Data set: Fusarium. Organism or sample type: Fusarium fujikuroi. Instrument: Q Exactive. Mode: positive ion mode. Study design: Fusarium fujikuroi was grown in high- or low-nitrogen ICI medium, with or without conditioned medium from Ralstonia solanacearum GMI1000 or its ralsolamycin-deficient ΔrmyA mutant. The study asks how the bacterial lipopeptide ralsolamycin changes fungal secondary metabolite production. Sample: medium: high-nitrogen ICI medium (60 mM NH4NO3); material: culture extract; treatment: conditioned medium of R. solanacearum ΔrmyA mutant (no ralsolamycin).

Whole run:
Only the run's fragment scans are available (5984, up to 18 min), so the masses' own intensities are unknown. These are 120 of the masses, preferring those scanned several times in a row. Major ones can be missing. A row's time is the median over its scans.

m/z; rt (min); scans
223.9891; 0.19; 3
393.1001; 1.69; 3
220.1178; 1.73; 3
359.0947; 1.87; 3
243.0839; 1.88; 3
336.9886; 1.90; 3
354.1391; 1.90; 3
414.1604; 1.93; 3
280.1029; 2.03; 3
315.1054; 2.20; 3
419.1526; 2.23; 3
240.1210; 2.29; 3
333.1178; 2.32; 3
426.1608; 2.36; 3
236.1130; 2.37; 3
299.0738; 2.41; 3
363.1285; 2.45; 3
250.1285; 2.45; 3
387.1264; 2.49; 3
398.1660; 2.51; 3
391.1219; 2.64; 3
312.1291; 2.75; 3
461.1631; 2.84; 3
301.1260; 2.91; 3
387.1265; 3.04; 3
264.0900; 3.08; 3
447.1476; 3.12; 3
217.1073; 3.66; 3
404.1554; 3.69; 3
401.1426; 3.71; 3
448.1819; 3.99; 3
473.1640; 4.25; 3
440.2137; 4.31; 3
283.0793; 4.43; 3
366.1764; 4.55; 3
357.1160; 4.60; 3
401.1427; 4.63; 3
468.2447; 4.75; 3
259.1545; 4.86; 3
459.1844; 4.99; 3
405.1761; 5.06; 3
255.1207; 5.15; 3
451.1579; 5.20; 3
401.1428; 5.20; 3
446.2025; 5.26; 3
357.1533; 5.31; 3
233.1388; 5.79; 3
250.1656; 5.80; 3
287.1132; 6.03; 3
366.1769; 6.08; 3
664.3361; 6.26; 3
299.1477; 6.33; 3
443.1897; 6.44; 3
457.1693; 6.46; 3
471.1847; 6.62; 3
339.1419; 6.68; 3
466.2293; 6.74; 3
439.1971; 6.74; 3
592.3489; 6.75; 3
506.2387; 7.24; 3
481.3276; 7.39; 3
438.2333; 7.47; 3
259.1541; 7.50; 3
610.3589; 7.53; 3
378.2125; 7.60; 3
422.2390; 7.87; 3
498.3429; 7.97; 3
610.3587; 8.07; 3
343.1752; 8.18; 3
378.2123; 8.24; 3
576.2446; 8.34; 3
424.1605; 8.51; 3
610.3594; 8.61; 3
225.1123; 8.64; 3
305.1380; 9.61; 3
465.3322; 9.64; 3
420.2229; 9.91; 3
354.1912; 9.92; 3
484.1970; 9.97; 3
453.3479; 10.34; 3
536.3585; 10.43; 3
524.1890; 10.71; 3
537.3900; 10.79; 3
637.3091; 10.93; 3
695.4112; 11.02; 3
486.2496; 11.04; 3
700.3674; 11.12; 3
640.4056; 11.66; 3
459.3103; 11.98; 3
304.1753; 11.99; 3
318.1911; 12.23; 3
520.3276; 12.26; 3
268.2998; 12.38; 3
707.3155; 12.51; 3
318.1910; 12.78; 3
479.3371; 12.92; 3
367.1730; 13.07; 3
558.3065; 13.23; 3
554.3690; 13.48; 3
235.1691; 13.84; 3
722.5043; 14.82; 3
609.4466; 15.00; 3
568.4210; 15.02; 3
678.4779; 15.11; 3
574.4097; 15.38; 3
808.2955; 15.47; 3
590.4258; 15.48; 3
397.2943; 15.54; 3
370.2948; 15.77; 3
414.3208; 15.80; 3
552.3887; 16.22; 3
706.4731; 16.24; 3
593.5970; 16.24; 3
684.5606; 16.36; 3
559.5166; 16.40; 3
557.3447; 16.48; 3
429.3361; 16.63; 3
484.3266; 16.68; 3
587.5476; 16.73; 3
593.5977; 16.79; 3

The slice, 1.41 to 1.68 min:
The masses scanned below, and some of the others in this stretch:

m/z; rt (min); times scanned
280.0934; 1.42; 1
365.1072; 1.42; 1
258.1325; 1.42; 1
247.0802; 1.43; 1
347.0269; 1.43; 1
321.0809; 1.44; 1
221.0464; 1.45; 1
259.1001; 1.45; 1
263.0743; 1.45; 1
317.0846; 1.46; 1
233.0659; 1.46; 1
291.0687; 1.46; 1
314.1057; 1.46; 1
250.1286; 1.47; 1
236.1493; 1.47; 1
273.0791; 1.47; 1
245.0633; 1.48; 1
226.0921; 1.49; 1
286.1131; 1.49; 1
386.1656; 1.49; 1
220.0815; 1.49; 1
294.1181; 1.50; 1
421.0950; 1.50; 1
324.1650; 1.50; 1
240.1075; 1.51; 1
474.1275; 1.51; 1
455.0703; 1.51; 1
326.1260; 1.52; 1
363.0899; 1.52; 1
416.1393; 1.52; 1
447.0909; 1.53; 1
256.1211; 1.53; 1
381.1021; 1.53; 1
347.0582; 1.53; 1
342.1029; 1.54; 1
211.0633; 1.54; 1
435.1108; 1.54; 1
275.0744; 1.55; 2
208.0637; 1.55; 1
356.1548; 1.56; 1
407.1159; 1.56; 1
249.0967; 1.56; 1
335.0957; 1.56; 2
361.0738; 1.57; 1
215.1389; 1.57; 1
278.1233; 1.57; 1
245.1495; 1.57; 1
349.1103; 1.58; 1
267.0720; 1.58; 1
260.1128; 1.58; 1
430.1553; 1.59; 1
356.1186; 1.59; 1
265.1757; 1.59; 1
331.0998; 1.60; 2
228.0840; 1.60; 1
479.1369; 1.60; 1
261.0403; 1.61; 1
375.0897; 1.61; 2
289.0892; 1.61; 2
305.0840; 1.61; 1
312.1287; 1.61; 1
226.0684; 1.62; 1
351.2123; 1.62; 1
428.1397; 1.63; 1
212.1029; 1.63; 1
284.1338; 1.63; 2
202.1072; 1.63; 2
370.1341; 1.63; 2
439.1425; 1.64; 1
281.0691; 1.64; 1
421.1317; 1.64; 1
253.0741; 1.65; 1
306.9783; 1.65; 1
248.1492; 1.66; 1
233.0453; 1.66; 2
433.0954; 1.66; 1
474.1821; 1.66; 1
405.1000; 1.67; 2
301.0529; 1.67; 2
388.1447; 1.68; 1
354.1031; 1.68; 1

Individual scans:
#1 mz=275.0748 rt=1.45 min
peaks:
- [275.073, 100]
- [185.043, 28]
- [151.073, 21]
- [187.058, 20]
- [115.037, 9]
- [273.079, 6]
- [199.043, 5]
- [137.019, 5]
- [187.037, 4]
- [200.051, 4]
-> Best ion formula, uncertain: C9H16NaO8+. A better scan would help confirm this. (p = 0.72).
Peaks: 275.073 C9H16NaO8+ precursor; 187.058 C6H12NaO5+ (loss of C3H4O3); 185.043 C6H10NaO5+ (loss of C3H6O3); 151.073 C7H12NaO2+ (loss of C2H4O6); 115.037 C3H8NaO3+ (loss of C6H8O5)

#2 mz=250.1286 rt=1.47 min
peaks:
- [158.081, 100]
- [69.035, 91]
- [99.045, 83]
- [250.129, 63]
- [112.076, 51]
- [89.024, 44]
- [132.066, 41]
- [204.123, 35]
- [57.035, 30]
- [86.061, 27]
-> Ion C10H20NO6+, likely [M+H]+ of C10H19NO6; structure open. (p = 0.96).
Peaks: 250.129 C10H20NO6+ precursor; 204.123 C9H18NO4+ (loss of CH2O2); 158.081 C7H12NO3+ (loss of C3H8O3); 132.066 C5H10NO3+ (loss of C5H10O3); 112.076 C6H10NO+ (loss of C4H10O5); 99.045 C5H7O2+ (loss of C5H13NO4); 89.024 C3H5O3+ (loss of C7H15NO3); 86.061 C4H8NO+ (loss of C6H12O5); 69.035 C4H5O+ (loss of C6H15NO5); 57.035 C3H5O+ (loss of C7H15NO5)
Chance of each structure for C10H19NO6 [M+H]+: O=C(O)C1CCCN1CC(O)C(O)C(O)CO (0.27); other (0.73)

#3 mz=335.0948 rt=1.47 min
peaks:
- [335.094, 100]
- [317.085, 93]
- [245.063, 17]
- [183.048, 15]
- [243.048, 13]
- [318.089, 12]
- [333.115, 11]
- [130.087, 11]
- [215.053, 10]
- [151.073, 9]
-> Ion C11H20NaO10+, likely [M+Na]+ of C11H20O10; structure open. (p = 0.72).
Peaks: 335.094 C11H20NaO10+ precursor; 317.085 C11H18NaO9+ (loss of H2O); 245.063 C8H14NaO7+ (loss of C3H6O3); 243.048 C8H12NaO7+ (loss of C3H8O3); 215.053 C7H12NaO6+ (loss of C4H8O4); 151.073 C7H12NaO2+ (loss of C4H8O8)

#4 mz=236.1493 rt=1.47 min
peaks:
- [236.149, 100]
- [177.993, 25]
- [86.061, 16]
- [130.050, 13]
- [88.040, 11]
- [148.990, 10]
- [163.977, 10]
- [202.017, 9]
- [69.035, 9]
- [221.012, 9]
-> Low-mass fragments fit 88.040 C3H6NO2+, 86.061 C4H8NO+.

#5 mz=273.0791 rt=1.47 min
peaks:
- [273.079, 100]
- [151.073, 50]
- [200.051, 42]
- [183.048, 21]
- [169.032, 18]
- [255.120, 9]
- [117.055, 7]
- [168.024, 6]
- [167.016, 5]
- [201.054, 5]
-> Low-mass fragments fit 117.055 C5H9O3+.

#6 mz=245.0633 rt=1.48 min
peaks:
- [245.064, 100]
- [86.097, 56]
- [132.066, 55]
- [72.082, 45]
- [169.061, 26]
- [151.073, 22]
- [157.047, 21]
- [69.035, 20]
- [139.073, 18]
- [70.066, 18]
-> Low-mass fragments fit 169.061 C7H9N2O3+, 69.035 C4H5O+.

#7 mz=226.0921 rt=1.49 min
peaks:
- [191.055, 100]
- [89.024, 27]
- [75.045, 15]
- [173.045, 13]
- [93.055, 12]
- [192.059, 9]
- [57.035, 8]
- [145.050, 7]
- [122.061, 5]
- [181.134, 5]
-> Ion C7H16NO7+, likely [M+NH4]+ of C7H12O7; structure open. (p = 0.98).
Peaks: 191.055 C7H11O6+ (loss of H2O + NH3); 173.045 C7H9O5+ (loss of 2 H2O + NH3); 145.050 C6H9O4+; 93.055 C3H9O3+ (loss of C4H7NO4); 89.024 C3H5O3+ (loss of C4H11NO4); 75.045 C3H7O2+ (loss of C4H9NO5); 57.035 C3H5O+ (loss of C4H11NO6)

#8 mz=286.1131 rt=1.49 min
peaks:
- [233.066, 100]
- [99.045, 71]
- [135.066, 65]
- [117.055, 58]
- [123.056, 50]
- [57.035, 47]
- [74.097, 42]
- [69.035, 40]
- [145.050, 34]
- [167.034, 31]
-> Best ion formula, uncertain: C9H20NO9+. (p = 0.66).
Peaks: 233.066 C9H13O7+ (loss of 2 H2O + NH3); 167.034 C8H7O4+; 145.050 C6H9O4+; 135.066 C5H11O4+ (loss of C4H9NO5); 117.055 C5H9O3+ (loss of C4H11NO6); 99.045 C5H7O2+; 74.097 C4H12N+; 69.035 C4H5O+; 57.035 C3H5O+

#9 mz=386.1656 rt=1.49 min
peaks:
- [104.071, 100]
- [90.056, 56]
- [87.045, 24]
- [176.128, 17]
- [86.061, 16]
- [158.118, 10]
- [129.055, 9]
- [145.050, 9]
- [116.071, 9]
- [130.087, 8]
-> Best ion formula, uncertain: C14H28NO11+. (p = 0.57).
Peaks: 176.128 C8H18NO3+; 158.118 C8H16NO2+; 145.050 C6H9O4+; 130.087 C6H12NO2+; 129.055 C6H9O3+; 116.071 C5H10NO2+; 104.071 C4H10NO2+; 90.056 C3H8NO2+; 87.045 C4H7O2+; 86.061 C4H8NO+
Chance of each structure for C14H27NO11 [M+H]+: beta-Glcp-(1->4)-GlcpOCH2CH2NH2, NCCOC1OC(CO)C(OC2OC(CO)C(O)C(O)C2O)C(O)C1O (0.29); NCCOC1OC(CO)C(O)C(OC2OC(CO)C(O)C(O)C2O)C1O (0.10); other (0.61)

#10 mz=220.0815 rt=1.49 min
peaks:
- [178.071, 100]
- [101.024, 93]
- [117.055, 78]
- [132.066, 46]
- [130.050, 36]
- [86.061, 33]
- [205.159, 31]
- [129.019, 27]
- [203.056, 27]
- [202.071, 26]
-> Ion C8H14NO6+, likely [M+H]+ of C8H13NO6; structure open. (p = 1.00).
Peaks: 203.056 C8H11O6+ (loss of NH3); 202.071 C8H12NO5+ (loss of H2O); 178.071 C6H12NO5+ (loss of C2H2O); 132.066 C5H10NO3+ (loss of C3H4O3); 130.050 C5H8NO3+ (loss of C3H6O3); 129.019 C5H5O4+ (loss of C3H9NO2); 117.055 C5H9O3+ (loss of C3H5NO3); 101.024 C4H5O3+ (loss of C4H9NO3); 86.061 C4H8NO+ (loss of C4H6O5)

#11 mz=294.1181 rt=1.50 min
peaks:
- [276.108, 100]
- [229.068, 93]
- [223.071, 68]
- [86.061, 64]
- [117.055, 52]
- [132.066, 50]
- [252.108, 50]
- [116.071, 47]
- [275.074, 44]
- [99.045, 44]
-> Ion C11H20NO8+, likely [M+H]+ of C11H19NO8; structure open. (p = 0.97).
Peaks: 276.108 C11H18NO7+ (loss of H2O); 252.108 C9H18NO7+ (loss of C2H2O); 132.066 C5H10NO3+ (loss of C6H10O5); 117.055 C5H9O3+ (loss of C6H11NO5); 116.071 C5H10NO2+ (loss of C6H10O6); 99.045 C5H7O2+ (loss of C6H13NO6); 86.061 C4H8NO+

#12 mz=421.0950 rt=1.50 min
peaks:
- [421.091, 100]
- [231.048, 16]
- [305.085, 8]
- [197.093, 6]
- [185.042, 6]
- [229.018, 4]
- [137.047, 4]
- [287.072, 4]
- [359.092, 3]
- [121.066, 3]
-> Low-mass fragments fit 121.066 C8H9O+.

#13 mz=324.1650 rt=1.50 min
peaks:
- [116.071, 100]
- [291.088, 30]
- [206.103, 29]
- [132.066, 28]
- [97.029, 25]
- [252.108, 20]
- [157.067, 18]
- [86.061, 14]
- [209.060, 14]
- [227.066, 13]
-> Low-mass fragments fit 132.066 C5H10NO3+, 116.071 C5H10NO2+, 97.029 C5H5O2+, 86.061 C4H8NO+.

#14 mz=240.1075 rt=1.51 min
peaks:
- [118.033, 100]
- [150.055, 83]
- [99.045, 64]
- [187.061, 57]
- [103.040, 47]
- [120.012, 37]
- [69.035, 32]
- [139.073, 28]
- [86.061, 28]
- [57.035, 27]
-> Ion formula C8H18NO7+; adduct and structure open. A better scan would help confirm this. (p = 0.98).
Peaks: 187.061 C8H11O5+ (loss of 2 H2O + NH3); 150.055 C8H8NO2+; 103.040 C4H7O3+ (loss of C4H11NO4); 99.045 C5H7O2+; 69.035 C4H5O+; 57.035 C3H5O+ (loss of C5H13NO6)

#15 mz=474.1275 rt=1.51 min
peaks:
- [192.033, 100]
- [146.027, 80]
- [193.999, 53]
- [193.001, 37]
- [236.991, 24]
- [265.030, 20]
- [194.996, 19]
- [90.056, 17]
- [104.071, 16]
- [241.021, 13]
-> Low-mass fragments fit 104.071 C4H10NO2+, 90.056 C3H8NO2+.

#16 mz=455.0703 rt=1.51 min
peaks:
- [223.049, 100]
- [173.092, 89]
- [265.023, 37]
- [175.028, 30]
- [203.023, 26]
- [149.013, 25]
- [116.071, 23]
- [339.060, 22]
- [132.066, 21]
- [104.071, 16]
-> Low-mass fragments fit 173.092 C7H13N2O3+, 132.066 C5H10NO3+, 116.071 C5H10NO2+, 104.071 C4H10NO2+.

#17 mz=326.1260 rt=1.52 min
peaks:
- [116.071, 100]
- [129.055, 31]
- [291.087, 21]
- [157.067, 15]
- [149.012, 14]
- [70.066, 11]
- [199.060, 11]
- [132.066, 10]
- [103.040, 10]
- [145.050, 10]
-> Low-mass fragments fit 132.066 C5H10NO3+, 116.071 C5H10NO2+, 103.040 C4H7O3+, 70.066 C4H8N+.

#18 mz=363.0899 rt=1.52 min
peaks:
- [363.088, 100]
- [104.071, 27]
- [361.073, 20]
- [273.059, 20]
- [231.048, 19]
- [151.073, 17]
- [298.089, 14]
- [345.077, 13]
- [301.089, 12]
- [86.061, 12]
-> Neutral losses: C5H8O4 to 231.048. Low-mass fragments fit 104.071 C4H10NO2+, 86.061 C4H8NO+.

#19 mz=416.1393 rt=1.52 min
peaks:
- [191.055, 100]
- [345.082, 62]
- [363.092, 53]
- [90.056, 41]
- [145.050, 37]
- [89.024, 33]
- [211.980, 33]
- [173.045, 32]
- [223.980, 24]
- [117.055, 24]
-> Low-mass fragments fit 117.055 C5H9O3+, 90.056 C3H8NO2+, 89.024 C3H5O3+.

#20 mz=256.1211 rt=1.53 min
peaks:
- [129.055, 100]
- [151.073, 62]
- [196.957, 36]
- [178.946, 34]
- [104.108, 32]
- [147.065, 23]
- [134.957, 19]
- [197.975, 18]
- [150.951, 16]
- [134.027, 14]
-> Low-mass fragments fit 104.108 C5H14NO+.

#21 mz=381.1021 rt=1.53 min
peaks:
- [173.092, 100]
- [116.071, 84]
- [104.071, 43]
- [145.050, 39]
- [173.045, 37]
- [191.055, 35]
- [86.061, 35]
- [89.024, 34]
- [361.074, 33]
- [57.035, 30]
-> Low-mass fragments fit 173.092 C7H13N2O3+, 116.071 C5H10NO2+, 104.071 C4H10NO2+, 89.024 C3H5O3+, 86.061 C4H8NO+, 57.035 C3H5O+.

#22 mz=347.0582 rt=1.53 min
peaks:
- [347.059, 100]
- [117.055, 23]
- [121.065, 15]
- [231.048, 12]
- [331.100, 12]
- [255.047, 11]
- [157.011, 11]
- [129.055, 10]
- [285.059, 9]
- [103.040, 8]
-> Ion C11H16NaO11+, likely [M+Na]+ of C11H16O11; structure open. (p = 0.96).
Peaks: 347.059 C11H16NaO11+ precursor; 285.059 C10H14NaO8+ (loss of CH2O3); 255.047 C9H12NaO7+ (loss of C2H4O4); 231.048 C7H12NaO7+ (loss of C4H4O4); 157.011 C4H6NaO5+ (loss of C7H10O6); 129.055 C6H9O3+; 121.065 C8H9O+; 117.055 C5H9O3+; 103.040 C4H7O3+

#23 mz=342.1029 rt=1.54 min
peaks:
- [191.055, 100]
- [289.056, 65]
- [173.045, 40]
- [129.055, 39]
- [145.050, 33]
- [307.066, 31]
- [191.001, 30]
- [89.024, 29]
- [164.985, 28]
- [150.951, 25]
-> Appears at about the same time as scan 22, and together they fit one molecule, C11H16O11, as [M+Na]+ there and [M+NH4]+ here. So this ion is probably C11H20NO11+.
Peaks: 307.066 C11H15O10+ (loss of H2O + NH3); 289.056 C11H13O9+ (loss of 2 H2O + NH3); 191.055 C7H11O6+ (loss of C4H9NO5); 173.045 C7H9O5+ (loss of C4H11NO6); 145.050 C6H9O4+ (loss of C5H11NO7); 129.055 C6H9O3+; 89.024 C3H5O3+

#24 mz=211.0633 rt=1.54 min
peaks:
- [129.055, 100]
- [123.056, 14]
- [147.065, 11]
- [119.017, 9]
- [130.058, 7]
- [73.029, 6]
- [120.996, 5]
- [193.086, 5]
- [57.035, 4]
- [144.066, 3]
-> Low-mass fragments fit 73.029 C3H5O2+. Formula candidates: C7H15O5S+ 0.44.

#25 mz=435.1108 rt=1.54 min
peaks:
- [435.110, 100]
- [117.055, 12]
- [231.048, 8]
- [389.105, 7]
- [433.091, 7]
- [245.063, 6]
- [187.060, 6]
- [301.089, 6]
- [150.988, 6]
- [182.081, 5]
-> Low-mass fragments fit 117.055 C5H9O3+.

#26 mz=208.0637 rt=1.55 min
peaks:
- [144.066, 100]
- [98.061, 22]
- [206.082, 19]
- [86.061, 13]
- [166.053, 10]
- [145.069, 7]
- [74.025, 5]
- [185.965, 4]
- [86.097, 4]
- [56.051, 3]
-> Ion C7H14NO4S+, likely [M+H]+ of C7H13NO4S; structure open. (p = 0.97).
Peaks: 166.053 C5H12NO3S+ (loss of C2H2O); 144.066 C6H10NO3+ (loss of CH4OS); 98.061 C5H8NO+ (loss of C2H6O3S); 86.061 C4H8NO+ (loss of C3H6O3S); 74.025 C2H4NO2+ (loss of C5H10O2S)
Chance of each structure for C7H13NO4S [M+H]+: N-Acetylmethionine sulfoxide, CC(=O)NC(CCS(C)=O)C(=O)O (0.19); other (0.81)

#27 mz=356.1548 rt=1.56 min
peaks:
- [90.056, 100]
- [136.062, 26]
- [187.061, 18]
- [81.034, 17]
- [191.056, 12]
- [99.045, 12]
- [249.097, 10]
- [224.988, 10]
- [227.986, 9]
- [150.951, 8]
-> Low-mass fragments fit 99.045 C5H7O2+, 90.056 C3H8NO2+, 81.034 C5H5O+. Formula candidates: C13H26NO10+ 0.43.

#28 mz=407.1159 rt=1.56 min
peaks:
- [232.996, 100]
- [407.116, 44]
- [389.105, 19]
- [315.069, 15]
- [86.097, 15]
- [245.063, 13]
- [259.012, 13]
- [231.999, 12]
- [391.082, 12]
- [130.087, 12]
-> Neutral losses: C6H10O5 to 245.063. Low-mass fragments fit 86.097 C5H12N+.

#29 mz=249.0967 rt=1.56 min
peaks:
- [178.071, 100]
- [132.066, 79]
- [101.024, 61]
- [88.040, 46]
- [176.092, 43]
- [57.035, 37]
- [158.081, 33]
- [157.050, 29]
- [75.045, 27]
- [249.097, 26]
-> Low-mass fragments fit 132.066 C5H10NO3+, 101.024 C4H5O3+, 88.040 C3H6NO2+, 75.045 C3H7O2+, 57.035 C3H5O+.

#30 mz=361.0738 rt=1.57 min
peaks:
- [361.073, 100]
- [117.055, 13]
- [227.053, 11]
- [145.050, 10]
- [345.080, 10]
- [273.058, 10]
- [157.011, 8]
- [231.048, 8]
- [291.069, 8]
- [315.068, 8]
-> Low-mass fragments fit 117.055 C5H9O3+. Formula candidates: C10H21N2O8S2+ 0.09.

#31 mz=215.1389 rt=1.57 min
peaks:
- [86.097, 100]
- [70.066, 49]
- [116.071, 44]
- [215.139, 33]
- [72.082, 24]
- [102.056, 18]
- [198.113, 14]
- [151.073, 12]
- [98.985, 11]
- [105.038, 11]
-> Ion formula C10H19N2O3+; adduct and structure open. (p = 0.98).
Peaks: 215.139 C10H19N2O3+ precursor; 198.113 C10H16NO3+ (loss of NH3); 116.071 C5H10NO2+ (loss of C5H9NO); 102.056 C4H8NO2+ (loss of C6H11NO); 86.097 C5H12N+ (loss of C5H7NO3); 72.082 C4H10N+ (loss of C6H9NO3); 70.066 C4H8N+ (loss of C6H11NO3)

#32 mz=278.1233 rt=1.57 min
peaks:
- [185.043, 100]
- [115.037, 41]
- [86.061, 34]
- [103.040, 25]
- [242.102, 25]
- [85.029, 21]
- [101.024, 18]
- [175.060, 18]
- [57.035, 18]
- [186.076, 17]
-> Neutral losses: 2 H2O to 242.102. Low-mass fragments fit 103.040 C4H7O3+, 101.024 C4H5O3+, 86.061 C4H8NO+, 85.029 C4H5O2+, 57.035 C3H5O+.

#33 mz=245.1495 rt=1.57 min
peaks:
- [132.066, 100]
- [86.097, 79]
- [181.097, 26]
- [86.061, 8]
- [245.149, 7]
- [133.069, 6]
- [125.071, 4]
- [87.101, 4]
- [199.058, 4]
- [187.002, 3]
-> Tentatively CC(C)CC(N)C(=O)N1CC(O)CC1C(=O)O or a related isomer (C11H20N2O4, [M+H]+). (p = 0.68). Likely class: Carboxylic acids and derivatives.
Peaks: 245.149 C11H21N2O4+ precursor; 181.097 C9H13N2O2+; 132.066 C5H10NO3+ (loss of C6H11NO); 86.097 C5H12N+ (loss of C6H9NO4); 86.061 C4H8NO+ (loss of C7H13NO3)

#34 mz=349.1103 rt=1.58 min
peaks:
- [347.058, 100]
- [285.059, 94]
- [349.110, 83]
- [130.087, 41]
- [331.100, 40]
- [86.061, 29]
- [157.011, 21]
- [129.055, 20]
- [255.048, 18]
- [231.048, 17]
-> Neutral losses: H2O to 331.100. Low-mass fragments fit 86.061 C4H8NO+.

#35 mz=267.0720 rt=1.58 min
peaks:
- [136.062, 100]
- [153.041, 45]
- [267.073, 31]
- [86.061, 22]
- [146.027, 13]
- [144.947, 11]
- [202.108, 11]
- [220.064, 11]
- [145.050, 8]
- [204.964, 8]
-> Low-mass fragments fit 86.061 C4H8NO+.

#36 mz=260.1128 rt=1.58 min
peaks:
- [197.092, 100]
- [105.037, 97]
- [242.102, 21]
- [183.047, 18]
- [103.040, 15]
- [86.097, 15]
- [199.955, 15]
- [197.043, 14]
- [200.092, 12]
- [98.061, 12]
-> Neutral losses: H2O to 242.102, C2H4O2 to 200.092, C6H10O5 to 98.061. Low-mass fragments fit 103.040 C4H7O3+, 98.061 C5H8NO+, 86.097 C5H12N+.

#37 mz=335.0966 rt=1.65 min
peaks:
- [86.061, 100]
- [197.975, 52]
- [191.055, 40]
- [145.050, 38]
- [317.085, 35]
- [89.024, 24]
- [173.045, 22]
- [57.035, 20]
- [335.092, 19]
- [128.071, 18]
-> Best ion formula, uncertain: C11H20NaO10+. A better scan would help confirm this. Some main peaks are unassigned, so the spectrum may be mixed.

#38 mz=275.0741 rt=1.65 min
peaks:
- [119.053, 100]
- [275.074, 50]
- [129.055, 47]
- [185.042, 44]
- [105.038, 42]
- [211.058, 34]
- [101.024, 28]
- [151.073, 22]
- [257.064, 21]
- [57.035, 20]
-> Ion C9H16NaO8+, likely [M+Na]+ of C9H16O8; structure open. A better scan would help confirm this. (p = 0.73).
Peaks: 275.074 C9H16NaO8+ precursor; 257.064 C9H14NaO7+ (loss of H2O); 211.058 C8H12NaO5+ (loss of CH2O2 + H2O); 185.042 C6H10NaO5+ (loss of C3H6O3); 151.073 C7H12NaO2+ (loss of C2H4O6); 129.055 C6H9O3+ (loss of C3H7NaO5); 101.024 C4H5O3+ (loss of C5H11NaO5); 57.035 C3H5O+

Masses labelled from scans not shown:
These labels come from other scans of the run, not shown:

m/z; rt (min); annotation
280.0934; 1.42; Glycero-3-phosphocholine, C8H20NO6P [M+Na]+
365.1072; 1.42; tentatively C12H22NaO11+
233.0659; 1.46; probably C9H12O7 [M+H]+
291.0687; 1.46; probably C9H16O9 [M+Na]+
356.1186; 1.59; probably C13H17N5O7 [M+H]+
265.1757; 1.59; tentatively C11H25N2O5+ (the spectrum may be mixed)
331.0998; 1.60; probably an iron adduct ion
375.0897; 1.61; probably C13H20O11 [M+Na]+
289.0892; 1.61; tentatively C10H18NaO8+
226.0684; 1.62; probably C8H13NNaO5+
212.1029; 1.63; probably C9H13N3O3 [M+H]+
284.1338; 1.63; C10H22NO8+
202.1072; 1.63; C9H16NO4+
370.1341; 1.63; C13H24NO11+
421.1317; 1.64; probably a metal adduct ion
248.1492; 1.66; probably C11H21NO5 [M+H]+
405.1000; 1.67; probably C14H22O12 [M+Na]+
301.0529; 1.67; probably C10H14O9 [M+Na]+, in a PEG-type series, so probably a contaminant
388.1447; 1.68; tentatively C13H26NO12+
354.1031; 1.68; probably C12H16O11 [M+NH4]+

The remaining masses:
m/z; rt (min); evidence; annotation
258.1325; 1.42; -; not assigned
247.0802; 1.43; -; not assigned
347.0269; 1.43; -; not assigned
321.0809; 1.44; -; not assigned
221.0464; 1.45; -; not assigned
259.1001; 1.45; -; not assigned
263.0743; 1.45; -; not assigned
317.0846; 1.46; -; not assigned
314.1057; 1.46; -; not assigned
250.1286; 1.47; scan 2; probably C10H19NO6 [M+H]+
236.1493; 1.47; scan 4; not assigned
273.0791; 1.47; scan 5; not assigned
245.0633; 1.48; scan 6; not assigned
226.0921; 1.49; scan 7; probably C7H12O7 [M+NH4]+
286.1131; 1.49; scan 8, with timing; probably [M+NH4]+ of the molecule that gives 291.0687 (C9H16O9)
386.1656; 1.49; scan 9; tentatively C14H28NO11+
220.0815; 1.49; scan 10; probably C8H13NO6 [M+H]+
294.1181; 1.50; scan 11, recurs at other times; probably C11H19NO8 [M+H]+ (perhaps background, or a peak's tail)
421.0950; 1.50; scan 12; not assigned
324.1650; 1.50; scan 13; not assigned
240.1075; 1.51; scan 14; probably C8H18NO7+
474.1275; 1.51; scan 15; not assigned
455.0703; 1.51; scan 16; not assigned
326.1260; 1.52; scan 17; not assigned
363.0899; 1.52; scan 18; not assigned
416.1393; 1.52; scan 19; not assigned
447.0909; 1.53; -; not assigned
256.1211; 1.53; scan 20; not assigned
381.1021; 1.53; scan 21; not assigned
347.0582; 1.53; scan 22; probably C11H16O11 [M+Na]+
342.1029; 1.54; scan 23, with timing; probably [M+NH4]+ of the molecule that gives 347.0582 (C11H16O11)
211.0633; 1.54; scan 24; not assigned
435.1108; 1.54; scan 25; not assigned
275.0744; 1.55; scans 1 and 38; probably C9H16O8 [M+Na]+
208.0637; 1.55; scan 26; probably C7H13NO4S [M+H]+
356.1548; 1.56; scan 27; not assigned
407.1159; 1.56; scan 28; not assigned
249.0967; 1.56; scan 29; not assigned
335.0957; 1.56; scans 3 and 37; probably C11H20O10 [M+Na]+
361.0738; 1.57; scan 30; not assigned
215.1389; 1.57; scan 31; C10H19N2O3+
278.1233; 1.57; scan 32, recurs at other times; not assigned (perhaps background, or a peak's tail)
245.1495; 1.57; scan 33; tentatively CC(C)CC(N)C(=O)N1CC(O)CC1C(=O)O or an isomer, C11H20N2O4 [M+H]+
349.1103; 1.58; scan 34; not assigned
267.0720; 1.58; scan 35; not assigned
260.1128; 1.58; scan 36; not assigned
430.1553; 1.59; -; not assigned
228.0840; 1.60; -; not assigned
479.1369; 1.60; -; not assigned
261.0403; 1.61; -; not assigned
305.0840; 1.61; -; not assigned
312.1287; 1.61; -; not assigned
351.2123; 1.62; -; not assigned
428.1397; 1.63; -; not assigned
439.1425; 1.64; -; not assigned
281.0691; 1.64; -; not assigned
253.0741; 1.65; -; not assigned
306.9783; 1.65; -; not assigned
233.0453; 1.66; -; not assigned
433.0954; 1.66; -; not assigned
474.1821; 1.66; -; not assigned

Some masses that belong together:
- At 1.46 min, 2 masses probably come from one molecule, C9H16O9: 291.0687 [M+Na]+ and 286.1131 [M+NH4]+.
- At 1.53 min, 2 masses probably come from one molecule, C11H16O11: 347.0582 [M+Na]+ and 342.1029 [M+NH4]+.